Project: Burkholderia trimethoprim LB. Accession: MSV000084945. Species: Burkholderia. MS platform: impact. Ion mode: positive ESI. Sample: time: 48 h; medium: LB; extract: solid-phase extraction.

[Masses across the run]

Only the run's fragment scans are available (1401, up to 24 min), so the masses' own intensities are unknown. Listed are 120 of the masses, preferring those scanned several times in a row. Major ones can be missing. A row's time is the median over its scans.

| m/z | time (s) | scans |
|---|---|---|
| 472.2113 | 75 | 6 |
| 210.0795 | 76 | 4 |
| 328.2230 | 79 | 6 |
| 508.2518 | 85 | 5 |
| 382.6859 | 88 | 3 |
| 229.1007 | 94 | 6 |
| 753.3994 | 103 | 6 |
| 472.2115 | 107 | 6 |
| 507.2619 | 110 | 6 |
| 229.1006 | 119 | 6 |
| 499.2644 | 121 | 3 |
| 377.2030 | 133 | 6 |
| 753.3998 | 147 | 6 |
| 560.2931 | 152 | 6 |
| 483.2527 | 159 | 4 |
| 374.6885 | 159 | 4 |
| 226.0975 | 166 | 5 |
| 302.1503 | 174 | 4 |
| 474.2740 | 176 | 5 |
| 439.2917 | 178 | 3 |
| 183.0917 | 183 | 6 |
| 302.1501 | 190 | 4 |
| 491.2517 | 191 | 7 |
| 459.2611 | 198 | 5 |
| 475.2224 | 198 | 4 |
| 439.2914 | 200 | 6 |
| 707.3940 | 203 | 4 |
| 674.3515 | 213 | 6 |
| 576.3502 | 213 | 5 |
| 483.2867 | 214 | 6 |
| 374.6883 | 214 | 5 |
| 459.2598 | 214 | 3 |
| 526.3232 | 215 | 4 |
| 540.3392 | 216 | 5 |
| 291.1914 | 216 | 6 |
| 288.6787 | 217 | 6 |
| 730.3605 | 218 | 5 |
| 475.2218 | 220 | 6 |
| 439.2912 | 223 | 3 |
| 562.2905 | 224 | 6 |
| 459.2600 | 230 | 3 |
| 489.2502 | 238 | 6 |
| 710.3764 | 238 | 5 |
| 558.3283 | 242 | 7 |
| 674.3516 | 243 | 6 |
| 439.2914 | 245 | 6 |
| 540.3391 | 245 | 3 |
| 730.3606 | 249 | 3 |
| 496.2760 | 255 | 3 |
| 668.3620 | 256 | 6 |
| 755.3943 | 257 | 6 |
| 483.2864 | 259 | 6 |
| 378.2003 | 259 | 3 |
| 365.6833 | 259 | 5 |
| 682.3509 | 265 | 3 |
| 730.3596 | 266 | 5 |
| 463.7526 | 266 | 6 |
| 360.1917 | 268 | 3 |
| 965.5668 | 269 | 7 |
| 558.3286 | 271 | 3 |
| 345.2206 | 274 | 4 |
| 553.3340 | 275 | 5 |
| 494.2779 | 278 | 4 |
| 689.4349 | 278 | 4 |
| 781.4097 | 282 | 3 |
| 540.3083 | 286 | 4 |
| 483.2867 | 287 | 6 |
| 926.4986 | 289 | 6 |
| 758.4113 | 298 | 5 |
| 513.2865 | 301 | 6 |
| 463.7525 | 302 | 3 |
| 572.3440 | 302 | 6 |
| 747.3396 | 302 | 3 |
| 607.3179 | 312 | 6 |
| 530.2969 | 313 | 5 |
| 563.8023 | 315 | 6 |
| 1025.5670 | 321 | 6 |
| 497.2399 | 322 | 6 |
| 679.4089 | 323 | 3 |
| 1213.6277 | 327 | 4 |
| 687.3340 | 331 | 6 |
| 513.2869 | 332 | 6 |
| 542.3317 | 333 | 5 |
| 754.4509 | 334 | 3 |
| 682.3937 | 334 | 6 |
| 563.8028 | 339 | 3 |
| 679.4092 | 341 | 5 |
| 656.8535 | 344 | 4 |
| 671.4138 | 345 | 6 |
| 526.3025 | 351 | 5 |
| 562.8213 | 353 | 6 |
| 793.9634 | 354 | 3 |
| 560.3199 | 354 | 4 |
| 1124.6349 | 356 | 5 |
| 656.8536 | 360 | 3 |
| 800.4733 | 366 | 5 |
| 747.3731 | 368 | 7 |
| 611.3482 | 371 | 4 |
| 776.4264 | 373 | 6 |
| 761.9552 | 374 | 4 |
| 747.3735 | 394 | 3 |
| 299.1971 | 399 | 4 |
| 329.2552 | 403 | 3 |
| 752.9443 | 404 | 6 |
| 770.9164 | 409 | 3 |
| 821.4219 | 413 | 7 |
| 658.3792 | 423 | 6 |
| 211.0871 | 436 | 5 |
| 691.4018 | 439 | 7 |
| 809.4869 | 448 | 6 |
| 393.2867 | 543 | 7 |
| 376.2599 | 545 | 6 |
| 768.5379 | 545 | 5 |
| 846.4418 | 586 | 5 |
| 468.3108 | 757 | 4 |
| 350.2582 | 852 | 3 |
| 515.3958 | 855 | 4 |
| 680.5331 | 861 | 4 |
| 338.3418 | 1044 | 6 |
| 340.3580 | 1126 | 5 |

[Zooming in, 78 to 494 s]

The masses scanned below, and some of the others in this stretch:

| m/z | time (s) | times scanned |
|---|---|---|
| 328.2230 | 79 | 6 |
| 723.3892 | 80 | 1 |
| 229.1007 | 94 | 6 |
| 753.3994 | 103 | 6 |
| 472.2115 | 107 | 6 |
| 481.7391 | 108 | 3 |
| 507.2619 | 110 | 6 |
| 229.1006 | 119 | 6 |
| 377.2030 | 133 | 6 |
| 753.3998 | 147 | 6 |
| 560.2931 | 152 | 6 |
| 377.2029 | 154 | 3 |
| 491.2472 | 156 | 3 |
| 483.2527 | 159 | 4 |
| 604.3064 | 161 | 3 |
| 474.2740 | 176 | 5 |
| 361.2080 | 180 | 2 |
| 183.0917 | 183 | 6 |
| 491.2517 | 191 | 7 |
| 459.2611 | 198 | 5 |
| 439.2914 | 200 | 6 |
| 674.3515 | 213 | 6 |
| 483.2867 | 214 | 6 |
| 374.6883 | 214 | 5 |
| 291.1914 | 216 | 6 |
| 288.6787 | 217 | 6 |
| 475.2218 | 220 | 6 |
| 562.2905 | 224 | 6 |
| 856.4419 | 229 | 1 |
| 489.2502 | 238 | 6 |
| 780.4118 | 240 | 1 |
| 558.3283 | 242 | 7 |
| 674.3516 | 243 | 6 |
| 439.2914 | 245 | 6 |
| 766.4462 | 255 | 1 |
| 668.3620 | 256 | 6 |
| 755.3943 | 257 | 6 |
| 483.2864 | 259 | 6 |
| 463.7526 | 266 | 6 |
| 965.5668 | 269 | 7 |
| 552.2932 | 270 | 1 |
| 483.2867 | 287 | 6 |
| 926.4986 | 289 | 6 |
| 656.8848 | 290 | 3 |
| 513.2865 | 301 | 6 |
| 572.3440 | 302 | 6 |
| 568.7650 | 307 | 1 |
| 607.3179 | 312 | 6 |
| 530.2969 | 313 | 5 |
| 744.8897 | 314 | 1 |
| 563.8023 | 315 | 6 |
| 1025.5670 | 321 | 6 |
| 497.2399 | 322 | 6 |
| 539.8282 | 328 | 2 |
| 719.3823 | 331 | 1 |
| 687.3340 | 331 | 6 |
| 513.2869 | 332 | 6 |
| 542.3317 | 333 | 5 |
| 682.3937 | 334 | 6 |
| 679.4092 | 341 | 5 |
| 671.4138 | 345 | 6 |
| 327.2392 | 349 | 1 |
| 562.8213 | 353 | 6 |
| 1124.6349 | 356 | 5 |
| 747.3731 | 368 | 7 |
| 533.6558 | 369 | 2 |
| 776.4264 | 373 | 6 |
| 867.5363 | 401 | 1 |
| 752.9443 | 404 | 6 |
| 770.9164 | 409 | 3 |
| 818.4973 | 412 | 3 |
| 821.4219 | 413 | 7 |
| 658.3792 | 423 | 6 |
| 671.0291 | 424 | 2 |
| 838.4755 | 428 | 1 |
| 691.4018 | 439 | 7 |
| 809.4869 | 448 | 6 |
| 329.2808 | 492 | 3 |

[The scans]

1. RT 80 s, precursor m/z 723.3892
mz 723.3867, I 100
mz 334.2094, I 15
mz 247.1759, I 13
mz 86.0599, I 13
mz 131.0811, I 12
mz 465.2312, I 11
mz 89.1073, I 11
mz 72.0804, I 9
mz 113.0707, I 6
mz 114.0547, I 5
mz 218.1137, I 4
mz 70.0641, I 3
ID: Fragments with one fitting formula: 131.0811 C5H11N2O2+, 114.0547 C5H8NO2+, 113.0707 C5H9N2O+, 89.1073 C4H13N2+, 86.0599 C4H8NO+, 72.0804 C4H10N+.

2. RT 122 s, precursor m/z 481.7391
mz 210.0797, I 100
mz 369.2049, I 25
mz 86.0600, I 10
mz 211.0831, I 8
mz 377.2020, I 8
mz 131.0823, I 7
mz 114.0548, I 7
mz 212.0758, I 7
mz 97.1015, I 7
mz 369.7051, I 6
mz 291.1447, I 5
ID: Fragments with one fitting formula: 114.0548 C5H8NO2+, 97.1015 C7H13+, 86.0600 C4H8NO+.

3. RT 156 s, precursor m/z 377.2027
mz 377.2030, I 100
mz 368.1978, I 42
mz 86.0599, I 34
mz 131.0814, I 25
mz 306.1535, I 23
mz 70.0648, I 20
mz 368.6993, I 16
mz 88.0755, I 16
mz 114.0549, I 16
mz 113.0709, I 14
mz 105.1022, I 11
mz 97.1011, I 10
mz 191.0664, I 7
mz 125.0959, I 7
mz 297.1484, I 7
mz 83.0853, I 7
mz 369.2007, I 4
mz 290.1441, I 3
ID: Fragments with one fitting formula: 131.0814 C5H11N2O2+, 125.0959 C8H13O+, 114.0549 C5H8NO2+, 113.0709 C5H9N2O+, 105.1022 C4H13N2O+, 97.1011 C7H13+, 88.0755 C4H10NO+, 86.0599 C4H8NO+, 83.0853 C6H11+, 70.0648 C4H8N+. Often a marker: 70.0648 (proline immonium); isomers are possible.

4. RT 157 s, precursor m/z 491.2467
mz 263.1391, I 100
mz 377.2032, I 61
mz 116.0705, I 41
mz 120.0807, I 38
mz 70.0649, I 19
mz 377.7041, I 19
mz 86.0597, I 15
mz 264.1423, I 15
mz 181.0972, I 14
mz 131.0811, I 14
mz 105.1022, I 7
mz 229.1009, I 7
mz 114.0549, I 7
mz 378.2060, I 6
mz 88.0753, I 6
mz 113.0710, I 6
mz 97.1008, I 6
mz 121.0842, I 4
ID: Ion formula probably C22H36N4NaO7+. This ion alone may not settle the call.
Assigned peaks:
- 263.1391 C14H19N2O3+
- 229.1009 C18H13+
- 181.0972 C9H13N2O2+
- 131.0811 C5H11N2O2+
- 120.0807 C8H10N+
- 116.0705 C5H10NO2+
- 114.0549 C5H8NO2+
- 113.0710 C5H9N2O+
- 105.1022 C4H13N2O+
- 97.1008 C7H13+
- 88.0753 C4H10NO+
- 86.0597 C4H8NO+
- 70.0649 C4H8N+

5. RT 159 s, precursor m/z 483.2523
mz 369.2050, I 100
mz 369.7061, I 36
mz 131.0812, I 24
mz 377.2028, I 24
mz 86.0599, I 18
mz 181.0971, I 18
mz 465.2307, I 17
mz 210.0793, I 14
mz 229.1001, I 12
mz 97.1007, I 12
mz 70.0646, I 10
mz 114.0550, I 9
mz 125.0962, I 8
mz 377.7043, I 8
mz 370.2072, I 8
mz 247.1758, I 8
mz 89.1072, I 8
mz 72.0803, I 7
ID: Fragments with one fitting formula: 131.0812 C5H11N2O2+, 125.0962 C8H13O+, 114.0550 C5H8NO2+, 97.1007 C7H13+, 89.1072 C4H13N2+, 86.0599 C4H8NO+, 72.0803 C4H10N+, 70.0646 C4H8N+.

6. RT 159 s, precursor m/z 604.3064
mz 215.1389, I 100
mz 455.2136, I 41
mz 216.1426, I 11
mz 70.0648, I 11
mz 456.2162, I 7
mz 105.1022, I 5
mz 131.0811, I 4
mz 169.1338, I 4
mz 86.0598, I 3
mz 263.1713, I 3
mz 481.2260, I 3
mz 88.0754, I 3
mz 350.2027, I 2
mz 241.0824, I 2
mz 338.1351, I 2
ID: Fragments with one fitting formula: 105.1022 C4H13N2O+, 70.0648 C4H8N+.

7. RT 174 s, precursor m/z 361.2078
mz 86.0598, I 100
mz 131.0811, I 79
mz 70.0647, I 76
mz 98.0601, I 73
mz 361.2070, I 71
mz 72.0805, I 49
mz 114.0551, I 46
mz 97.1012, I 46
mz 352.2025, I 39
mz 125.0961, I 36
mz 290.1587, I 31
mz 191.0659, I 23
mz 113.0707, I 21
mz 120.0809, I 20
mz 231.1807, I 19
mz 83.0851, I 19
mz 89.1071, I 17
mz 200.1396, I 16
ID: Ion formula probably C15H29N4O6+. This spectrum alone may not be enough to confirm it.
Assigned peaks:
- 361.2070 precursor
- 231.1807 C10H23N4O2+
- 200.1396 C9H18N3O2+
- 191.0659 C6H11N2O5+
- 131.0811 C5H11N2O2+
- 125.0961 C8H13O+
- 120.0809 C8H10N+
- 114.0551 C5H8NO2+
- 113.0707 C5H9N2O+
- 98.0601 C5H8NO+
- 97.1012 C7H13+
- 89.1071 C4H13N2+
- 86.0598 C4H8NO+
- 83.0851 C6H11+
- 72.0805 C4H10N+
- 70.0647 C4H8N+

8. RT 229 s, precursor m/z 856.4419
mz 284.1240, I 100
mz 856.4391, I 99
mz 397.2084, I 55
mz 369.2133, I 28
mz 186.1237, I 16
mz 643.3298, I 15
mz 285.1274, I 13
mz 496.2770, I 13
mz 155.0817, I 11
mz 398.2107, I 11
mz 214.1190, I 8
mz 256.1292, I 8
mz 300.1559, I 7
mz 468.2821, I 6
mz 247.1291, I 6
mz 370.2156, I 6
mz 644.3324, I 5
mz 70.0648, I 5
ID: Fragments with one fitting formula: 155.0817 C7H11N2O2+, 70.0648 C4H8N+.

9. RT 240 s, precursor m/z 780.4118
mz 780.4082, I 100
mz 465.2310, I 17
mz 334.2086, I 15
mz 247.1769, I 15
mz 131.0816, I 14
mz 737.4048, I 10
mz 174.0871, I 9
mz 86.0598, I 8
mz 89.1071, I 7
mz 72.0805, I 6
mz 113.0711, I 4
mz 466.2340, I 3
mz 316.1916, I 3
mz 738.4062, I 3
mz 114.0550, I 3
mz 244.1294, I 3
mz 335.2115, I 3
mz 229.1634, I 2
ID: C31H58N9O14+; most likely C31H57N9O14 as [M+H]+. No structure assigned.
Assigned peaks:
- 780.4082 precursor
- 737.4048 C30H57N8O13+ (HNCO lost)
- 316.1916 C19H26NO3+
- 247.1769 C10H23N4O3+
- 174.0871 C6H12N3O3+
- 131.0816 C5H11N2O2+
- 114.0550 C5H8NO2+
- 113.0711 C5H9N2O+
- 89.1071 C4H13N2+
- 86.0598 C4H8NO+
- 72.0805 C4H10N+

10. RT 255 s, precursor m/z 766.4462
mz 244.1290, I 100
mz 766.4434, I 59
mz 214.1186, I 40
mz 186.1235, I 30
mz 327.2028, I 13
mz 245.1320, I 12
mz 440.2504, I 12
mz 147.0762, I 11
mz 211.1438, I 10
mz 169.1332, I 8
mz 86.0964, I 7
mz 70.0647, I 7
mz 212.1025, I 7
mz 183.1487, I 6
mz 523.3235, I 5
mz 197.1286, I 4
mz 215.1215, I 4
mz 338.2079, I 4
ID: C35H60N9O10+; most likely C35H59N9O10 as [M+H]+. No structure assigned.
Assigned peaks:
- 766.4434 precursor
- 244.1290 C10H18N3O4+
- 214.1186 C9H16N3O3+
- 212.1025 C9H14N3O3+
- 211.1438 C11H19N2O2+
- 197.1286 C10H17N2O2+
- 186.1235 C8H16N3O2+
- 183.1487 C10H19N2O+
- 169.1332 C9H17N2O+
- 147.0762 C5H11N2O3+
- 86.0964 C5H12N+
- 70.0647 C4H8N+

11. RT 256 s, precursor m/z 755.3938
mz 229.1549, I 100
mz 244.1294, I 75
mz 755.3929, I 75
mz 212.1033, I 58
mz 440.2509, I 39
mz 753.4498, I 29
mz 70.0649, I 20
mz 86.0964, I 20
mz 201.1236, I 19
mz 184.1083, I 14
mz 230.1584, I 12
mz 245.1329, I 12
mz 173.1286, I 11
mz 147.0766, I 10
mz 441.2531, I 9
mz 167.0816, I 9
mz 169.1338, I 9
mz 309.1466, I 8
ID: C33H55N8O12+; most likely C33H54N8O12 as [M+H]+. No structure assigned. A better scan would help confirm this.
Assigned peaks:
- 755.3929 precursor
- 309.1466 C16H17N6O+
- 229.1549 C11H21N2O3+
- 212.1033 C9H14N3O3+
- 201.1236 C9H17N2O3+
- 184.1083 C8H14N3O2+
- 173.1286 C8H17N2O2+
- 169.1338 C9H17N2O+
- 167.0816 C8H11N2O2+
- 147.0766 C5H11N2O3+
- 86.0964 C5H12N+
- 70.0649 C4H8N+

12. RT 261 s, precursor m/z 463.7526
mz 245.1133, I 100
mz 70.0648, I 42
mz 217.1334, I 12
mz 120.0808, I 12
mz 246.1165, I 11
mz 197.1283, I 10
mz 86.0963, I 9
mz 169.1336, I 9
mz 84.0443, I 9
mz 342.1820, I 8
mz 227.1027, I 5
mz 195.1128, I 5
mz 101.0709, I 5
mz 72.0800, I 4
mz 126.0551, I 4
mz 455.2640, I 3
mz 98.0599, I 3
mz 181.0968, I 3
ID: Fragments with one fitting formula: 169.1336 C9H17N2O+, 120.0808 C8H10N+, 86.0963 C5H12N+, 84.0443 C4H6NO+, 70.0648 C4H8N+. Often a marker: 70.0648 (proline immonium); isomers are possible.

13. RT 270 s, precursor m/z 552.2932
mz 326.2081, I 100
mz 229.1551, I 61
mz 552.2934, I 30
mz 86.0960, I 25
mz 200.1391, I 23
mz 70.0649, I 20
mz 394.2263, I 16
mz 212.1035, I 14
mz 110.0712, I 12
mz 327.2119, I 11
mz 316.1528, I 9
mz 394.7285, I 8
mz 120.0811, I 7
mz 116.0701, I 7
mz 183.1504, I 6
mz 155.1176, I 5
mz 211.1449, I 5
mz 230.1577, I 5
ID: Fragments with one fitting formula: 120.0811 C8H10N+, 116.0701 C5H10NO2+, 110.0712 C5H8N3+, 86.0960 C5H12N+, 70.0649 C4H8N+. Often a marker: 86.0960 (leucine or isoleucine immonium), 70.0649 (proline immonium); isomers are possible.

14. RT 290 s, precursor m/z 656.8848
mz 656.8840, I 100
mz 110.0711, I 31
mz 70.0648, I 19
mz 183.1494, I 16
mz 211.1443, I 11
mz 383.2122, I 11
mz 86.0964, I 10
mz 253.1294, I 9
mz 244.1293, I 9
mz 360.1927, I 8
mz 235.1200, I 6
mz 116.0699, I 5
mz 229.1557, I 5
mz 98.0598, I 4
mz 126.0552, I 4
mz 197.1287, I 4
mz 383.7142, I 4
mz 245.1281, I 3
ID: Fragments with one fitting formula: 126.0552 C6H8NO2+, 116.0699 C5H10NO2+, 110.0711 C5H8N3+, 86.0964 C5H12N+, 70.0648 C4H8N+. Often a marker: 110.0711 (histidine immonium), 86.0964 (leucine or isoleucine immonium), 70.0648 (proline immonium); isomers are possible.

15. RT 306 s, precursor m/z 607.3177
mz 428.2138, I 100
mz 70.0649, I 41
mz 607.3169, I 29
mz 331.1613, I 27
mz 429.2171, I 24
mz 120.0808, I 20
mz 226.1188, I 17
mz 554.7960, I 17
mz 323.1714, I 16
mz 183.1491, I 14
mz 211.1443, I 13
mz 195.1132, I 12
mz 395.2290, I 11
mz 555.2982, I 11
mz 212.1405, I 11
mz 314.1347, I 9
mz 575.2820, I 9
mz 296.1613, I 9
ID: Fragments with one fitting formula: 120.0808 C8H10N+, 70.0649 C4H8N+. Often a marker: 120.0808 (phenylalanine immonium), 70.0649 (proline immonium); isomers are possible.

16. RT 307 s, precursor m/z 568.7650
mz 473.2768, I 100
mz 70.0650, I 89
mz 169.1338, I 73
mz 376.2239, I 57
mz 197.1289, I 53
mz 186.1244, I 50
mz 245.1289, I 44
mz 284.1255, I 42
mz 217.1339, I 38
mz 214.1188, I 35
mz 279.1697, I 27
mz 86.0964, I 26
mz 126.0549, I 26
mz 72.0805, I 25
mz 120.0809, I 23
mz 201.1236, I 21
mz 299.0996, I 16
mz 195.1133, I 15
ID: Fragments with one fitting formula: 169.1338 C9H17N2O+, 126.0549 C6H8NO2+, 120.0809 C8H10N+, 86.0964 C5H12N+, 72.0805 C4H10N+, 70.0650 C4H8N+. Often a marker: 120.0809 (phenylalanine immonium), 86.0964 (leucine or isoleucine immonium), 70.0650 (proline immonium); isomers are possible.

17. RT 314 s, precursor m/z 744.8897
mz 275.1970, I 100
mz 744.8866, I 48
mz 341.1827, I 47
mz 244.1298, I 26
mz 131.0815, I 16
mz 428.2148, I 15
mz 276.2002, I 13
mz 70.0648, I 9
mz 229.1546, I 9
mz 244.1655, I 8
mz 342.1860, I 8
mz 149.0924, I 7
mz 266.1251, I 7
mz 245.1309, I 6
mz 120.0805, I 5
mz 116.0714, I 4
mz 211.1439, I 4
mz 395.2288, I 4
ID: Fragments with one fitting formula: 131.0815 C5H11N2O2+, 70.0648 C4H8N+.

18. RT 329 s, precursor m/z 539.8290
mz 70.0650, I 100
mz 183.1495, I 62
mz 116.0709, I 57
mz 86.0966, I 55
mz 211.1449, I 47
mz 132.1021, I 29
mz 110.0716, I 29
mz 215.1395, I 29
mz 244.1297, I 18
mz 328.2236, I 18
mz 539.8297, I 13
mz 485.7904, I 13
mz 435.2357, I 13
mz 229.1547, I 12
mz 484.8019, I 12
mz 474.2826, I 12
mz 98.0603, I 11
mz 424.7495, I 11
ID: Fragments with one fitting formula: 132.1021 C6H14NO2+, 116.0709 C5H10NO2+, 98.0603 C5H8NO+, 86.0966 C5H12N+, 70.0650 C4H8N+. Often a marker: 86.0966 (leucine or isoleucine immonium), 70.0650 (proline immonium); isomers are possible.

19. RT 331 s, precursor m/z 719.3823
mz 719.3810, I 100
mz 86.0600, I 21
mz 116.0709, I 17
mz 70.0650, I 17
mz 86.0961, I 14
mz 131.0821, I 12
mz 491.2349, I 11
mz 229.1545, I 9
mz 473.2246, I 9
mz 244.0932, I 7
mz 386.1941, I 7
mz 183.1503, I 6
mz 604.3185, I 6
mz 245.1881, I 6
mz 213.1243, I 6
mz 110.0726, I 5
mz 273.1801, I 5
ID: Fragments with one fitting formula: 116.0709 C5H10NO2+, 86.0961 C5H12N+, 86.0600 C4H8NO+, 70.0650 C4H8N+. Often a marker: 86.0961 (leucine or isoleucine immonium), 70.0650 (proline immonium); isomers are possible.

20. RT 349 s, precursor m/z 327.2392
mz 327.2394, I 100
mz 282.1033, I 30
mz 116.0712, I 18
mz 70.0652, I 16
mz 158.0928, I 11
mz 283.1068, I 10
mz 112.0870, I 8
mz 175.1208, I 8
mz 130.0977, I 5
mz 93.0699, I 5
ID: C16H31N4O3+; most likely C16H30N4O3 as [M+H]+. No structure assigned.
Assigned peaks:
- 327.2394 precursor
- 158.0928 C6H12N3O2+
- 130.0977 C5H12N3O+
- 116.0712 C5H10NO2+
- 112.0870 C5H10N3+
- 93.0699 C7H9+
- 70.0652 C4H8N+

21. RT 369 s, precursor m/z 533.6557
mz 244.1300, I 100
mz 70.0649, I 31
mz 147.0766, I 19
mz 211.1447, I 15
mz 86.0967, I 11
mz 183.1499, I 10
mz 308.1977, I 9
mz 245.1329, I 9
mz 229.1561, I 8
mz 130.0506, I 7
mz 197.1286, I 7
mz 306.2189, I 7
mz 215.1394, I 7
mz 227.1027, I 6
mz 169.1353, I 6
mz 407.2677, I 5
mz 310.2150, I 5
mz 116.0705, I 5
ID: Fragments with one fitting formula: 147.0766 C5H11N2O3+, 130.0506 C5H8NO3+, 86.0967 C5H12N+, 70.0649 C4H8N+. Often a marker: 70.0649 (proline immonium); isomers are possible.

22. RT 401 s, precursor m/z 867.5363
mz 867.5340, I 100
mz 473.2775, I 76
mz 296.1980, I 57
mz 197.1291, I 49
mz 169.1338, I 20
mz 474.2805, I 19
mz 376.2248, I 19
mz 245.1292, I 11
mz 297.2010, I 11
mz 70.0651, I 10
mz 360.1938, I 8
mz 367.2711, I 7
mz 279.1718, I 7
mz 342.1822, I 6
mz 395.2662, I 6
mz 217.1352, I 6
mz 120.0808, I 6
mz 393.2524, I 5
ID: Ion formula probably C45H71N8O9+.
Assigned peaks:
- 867.5340 precursor
- 367.2711 C19H35N4O3+
- 360.1938 C20H22N7+
- 245.1292 C14H17N2O2+
- 197.1291 C10H17N2O2+
- 169.1338 C9H17N2O+
- 120.0808 C8H10N+
- 70.0651 C4H8N+

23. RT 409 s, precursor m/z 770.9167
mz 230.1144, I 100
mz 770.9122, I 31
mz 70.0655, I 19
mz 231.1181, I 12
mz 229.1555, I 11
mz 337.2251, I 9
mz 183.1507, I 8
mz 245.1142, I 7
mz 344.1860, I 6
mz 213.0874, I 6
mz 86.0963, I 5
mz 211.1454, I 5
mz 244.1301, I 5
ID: Fragments with one fitting formula: 86.0963 C5H12N+, 70.0655 C4H8N+. Often a marker: 70.0655 (proline immonium); isomers are possible.

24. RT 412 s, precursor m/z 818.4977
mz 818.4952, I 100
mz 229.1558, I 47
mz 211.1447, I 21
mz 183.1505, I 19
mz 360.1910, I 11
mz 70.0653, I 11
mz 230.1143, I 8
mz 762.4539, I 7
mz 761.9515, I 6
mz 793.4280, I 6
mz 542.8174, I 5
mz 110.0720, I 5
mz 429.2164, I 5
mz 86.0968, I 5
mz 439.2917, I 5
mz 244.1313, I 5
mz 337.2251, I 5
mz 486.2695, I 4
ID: Fragments with one fitting formula: 86.0968 C5H12N+, 70.0653 C4H8N+. Often a marker: 70.0653 (proline immonium); isomers are possible.

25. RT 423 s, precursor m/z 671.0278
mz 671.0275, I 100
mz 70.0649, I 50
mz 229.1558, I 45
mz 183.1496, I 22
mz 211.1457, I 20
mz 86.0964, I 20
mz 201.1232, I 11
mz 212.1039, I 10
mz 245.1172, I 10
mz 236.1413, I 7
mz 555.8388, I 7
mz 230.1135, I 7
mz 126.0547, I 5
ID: Fragments with one fitting formula: 86.0964 C5H12N+, 70.0649 C4H8N+. Often a marker: 86.0964 (leucine or isoleucine immonium), 70.0649 (proline immonium); isomers are possible.

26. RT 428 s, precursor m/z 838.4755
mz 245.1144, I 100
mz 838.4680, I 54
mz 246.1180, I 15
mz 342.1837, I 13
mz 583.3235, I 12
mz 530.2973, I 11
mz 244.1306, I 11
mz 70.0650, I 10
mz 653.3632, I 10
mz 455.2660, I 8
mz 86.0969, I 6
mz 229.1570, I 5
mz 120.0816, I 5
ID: Fragments with one fitting formula: 86.0969 C5H12N+, 70.0650 C4H8N+.

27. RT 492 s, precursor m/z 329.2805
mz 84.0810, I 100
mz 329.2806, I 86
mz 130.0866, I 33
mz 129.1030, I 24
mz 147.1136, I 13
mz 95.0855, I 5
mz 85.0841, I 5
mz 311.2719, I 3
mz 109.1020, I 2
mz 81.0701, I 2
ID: [M+H]+ of C18H36N2O3; a weak lead is Lauroyl Lysine, CCCCCCCCCCCC(=O)NCCCCC(N)C(=O)O or something close to it. Likely class: Carboxylic acids and derivatives.
Assigned peaks:
- 329.2806 precursor
- 147.1136 C6H15N2O2+
- 130.0866 C6H12NO2+
- 129.1030 C6H13N2O+
- 95.0855 C7H11+
- 84.0810 C5H10N+

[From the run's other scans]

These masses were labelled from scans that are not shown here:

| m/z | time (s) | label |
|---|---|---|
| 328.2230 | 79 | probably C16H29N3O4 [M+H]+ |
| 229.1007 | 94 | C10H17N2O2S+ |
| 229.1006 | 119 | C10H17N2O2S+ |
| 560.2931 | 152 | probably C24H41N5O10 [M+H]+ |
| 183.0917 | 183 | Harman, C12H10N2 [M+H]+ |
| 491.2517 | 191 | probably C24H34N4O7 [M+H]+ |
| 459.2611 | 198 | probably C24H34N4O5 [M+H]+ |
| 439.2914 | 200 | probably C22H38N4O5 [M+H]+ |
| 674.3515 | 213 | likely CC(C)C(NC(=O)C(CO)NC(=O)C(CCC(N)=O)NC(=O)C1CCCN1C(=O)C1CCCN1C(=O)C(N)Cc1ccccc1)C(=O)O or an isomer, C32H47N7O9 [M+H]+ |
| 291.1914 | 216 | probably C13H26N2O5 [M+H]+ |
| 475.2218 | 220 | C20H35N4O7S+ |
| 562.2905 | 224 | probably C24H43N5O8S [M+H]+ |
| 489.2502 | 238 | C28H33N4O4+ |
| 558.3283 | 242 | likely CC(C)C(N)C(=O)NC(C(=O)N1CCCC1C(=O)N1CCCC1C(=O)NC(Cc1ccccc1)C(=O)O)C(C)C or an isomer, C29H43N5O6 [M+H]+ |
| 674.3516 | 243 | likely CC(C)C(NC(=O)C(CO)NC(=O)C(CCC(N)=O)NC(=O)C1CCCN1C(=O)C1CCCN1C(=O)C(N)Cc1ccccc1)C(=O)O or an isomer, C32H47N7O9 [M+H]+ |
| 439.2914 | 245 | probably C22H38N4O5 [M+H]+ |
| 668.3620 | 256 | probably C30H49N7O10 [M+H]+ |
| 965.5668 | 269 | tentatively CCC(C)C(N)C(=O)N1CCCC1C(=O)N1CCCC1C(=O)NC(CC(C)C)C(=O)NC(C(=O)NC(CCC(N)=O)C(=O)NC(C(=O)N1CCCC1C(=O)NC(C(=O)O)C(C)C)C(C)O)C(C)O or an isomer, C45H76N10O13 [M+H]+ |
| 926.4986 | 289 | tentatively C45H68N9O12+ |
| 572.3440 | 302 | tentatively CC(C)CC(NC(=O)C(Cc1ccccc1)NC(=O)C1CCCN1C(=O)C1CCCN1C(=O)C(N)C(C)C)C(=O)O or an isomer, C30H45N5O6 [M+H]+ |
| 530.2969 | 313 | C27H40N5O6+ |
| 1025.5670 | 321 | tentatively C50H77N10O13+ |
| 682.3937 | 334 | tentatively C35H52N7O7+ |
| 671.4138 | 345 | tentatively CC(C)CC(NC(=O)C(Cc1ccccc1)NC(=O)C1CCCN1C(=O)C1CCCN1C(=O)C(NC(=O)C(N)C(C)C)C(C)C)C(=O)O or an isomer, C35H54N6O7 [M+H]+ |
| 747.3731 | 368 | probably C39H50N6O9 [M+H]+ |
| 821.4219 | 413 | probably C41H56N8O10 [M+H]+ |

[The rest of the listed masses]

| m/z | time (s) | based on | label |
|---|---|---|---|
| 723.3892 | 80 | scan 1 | unassigned |
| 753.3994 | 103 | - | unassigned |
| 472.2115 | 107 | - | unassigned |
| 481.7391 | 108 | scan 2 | unassigned |
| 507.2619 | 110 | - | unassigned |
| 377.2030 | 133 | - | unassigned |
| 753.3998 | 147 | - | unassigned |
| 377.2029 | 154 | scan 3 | unassigned |
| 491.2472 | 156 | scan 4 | tentatively C22H36N4NaO7+ |
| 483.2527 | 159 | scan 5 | unassigned |
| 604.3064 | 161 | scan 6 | unassigned |
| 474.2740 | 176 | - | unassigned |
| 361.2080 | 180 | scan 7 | tentatively C15H29N4O6+ |
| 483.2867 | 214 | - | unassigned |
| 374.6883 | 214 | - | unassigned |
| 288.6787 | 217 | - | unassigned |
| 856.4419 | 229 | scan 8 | unassigned |
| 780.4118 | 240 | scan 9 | probably C31H57N9O14 [M+H]+ |
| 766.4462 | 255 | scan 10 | probably C35H59N9O10 [M+H]+ |
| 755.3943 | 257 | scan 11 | probably C33H54N8O12 [M+H]+ |
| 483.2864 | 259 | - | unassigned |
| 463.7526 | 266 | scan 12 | unassigned |
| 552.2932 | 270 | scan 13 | unassigned |
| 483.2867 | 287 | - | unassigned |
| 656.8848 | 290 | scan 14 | unassigned |
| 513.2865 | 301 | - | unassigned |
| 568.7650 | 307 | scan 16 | unassigned |
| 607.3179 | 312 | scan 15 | unassigned |
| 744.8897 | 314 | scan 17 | unassigned |
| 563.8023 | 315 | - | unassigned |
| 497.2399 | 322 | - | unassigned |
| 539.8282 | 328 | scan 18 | unassigned |
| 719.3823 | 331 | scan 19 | unassigned |
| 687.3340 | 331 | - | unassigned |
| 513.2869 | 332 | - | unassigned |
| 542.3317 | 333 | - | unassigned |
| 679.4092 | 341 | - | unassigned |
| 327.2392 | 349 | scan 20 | probably C16H30N4O3 [M+H]+ |
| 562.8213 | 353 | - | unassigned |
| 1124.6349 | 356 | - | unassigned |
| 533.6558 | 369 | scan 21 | unassigned |
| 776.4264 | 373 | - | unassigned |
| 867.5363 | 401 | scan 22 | tentatively C45H71N8O9+ |
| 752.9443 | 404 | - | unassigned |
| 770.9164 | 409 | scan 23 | unassigned |
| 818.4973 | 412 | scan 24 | unassigned |
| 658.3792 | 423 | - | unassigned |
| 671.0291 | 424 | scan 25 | unassigned |
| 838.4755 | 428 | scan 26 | unassigned |
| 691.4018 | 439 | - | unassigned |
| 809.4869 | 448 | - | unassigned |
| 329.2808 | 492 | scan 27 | tentatively Lauroyl Lysine or an isomer, C18H36N2O3 [M+H]+ |